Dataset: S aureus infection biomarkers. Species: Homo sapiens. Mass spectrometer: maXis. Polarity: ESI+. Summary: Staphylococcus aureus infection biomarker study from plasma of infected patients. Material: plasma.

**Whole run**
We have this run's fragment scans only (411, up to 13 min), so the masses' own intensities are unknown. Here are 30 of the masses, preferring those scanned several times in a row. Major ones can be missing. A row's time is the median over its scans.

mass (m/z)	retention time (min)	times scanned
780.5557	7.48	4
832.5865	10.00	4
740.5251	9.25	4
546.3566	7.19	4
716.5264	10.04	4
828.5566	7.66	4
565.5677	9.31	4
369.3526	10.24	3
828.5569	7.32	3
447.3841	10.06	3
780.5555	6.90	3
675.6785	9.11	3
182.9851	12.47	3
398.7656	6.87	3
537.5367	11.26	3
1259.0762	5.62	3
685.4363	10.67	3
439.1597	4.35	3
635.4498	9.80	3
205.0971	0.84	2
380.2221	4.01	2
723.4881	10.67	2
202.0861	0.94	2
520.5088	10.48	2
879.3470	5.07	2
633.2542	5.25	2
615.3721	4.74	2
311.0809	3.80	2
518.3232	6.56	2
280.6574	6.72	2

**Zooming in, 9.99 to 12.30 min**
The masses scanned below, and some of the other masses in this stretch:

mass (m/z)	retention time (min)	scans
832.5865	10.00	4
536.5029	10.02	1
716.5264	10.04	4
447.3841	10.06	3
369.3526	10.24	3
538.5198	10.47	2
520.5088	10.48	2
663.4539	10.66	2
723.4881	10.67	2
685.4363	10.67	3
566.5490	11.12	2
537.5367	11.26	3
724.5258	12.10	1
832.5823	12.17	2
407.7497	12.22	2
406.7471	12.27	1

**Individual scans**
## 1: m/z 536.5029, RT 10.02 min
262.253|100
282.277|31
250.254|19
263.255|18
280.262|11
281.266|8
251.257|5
A weak lead: Cer 34:2;O2, C34H65NO3, [M+H]+.

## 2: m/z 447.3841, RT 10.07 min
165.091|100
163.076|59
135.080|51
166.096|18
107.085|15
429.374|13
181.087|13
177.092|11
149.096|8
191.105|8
The ion is C29H51O3+. Class: Prenol lipids.

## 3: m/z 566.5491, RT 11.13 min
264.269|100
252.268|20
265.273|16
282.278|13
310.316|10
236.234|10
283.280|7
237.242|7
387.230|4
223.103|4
Level 3: Cer 18:1;O2/18:0 | C36H71NO3 | [M+H]+.

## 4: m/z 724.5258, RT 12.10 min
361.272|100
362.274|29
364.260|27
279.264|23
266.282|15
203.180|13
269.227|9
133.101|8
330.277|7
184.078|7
Fragment formulas: 361.272 C23H37O3+, 269.227 C20H29+, 266.282 C18H36N+, 203.180 C15H23+. The ion is C41H75NO7P+. Class: Glycerophospholipids.

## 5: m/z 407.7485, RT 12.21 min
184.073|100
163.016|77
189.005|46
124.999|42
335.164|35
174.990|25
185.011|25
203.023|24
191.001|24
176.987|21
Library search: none. Formula: undetermined.

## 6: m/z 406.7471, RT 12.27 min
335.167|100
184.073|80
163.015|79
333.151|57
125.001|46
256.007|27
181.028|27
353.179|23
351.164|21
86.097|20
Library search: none. Formula: undetermined. Small ions: 86.097 C5H12N+.

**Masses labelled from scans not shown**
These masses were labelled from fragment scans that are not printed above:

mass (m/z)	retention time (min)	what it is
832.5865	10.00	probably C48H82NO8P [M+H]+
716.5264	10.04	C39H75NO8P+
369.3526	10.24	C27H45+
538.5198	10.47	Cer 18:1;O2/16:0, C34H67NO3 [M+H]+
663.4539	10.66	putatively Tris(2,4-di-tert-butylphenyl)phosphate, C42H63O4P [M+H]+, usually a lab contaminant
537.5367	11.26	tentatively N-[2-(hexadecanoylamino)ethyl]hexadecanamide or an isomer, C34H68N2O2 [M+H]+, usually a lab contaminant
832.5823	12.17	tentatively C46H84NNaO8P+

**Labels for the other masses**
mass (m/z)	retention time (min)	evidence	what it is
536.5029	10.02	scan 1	tentatively Cer 34:2;O2, C34H65NO3 [M+H]+
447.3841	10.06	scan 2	C29H51O3+
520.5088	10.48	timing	probably [M+H-H2O]+ of the molecule that gives 538.5198 (Cer 18:1;O2/16:0)
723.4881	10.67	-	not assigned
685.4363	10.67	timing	probably [M+Na]+ of the molecule that gives 663.4539 (putatively Tris(2,4-di-tert-butylphenyl)phosphate), usually a lab contaminant
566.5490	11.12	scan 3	Cer 18:1;O2/18:0, C36H71NO3 [M+H]+
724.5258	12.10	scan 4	C41H75NO7P+
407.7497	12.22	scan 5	not assigned
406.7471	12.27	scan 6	not assigned

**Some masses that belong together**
- At 10.47 min, 2 masses probably come from one molecule, Cer 18:1;O2/16:0 (C34H67NO3): 538.5198 [M+H]+ and 520.5088 [M+H-H2O]+.
- At 10.66 min, 2 masses probably come from one molecule, putatively Tris(2,4-di-tert-butylphenyl)phosphate (C42H63O4P), usually a lab contaminant: 663.4539 [M+H]+ and 685.4363 [M+Na]+.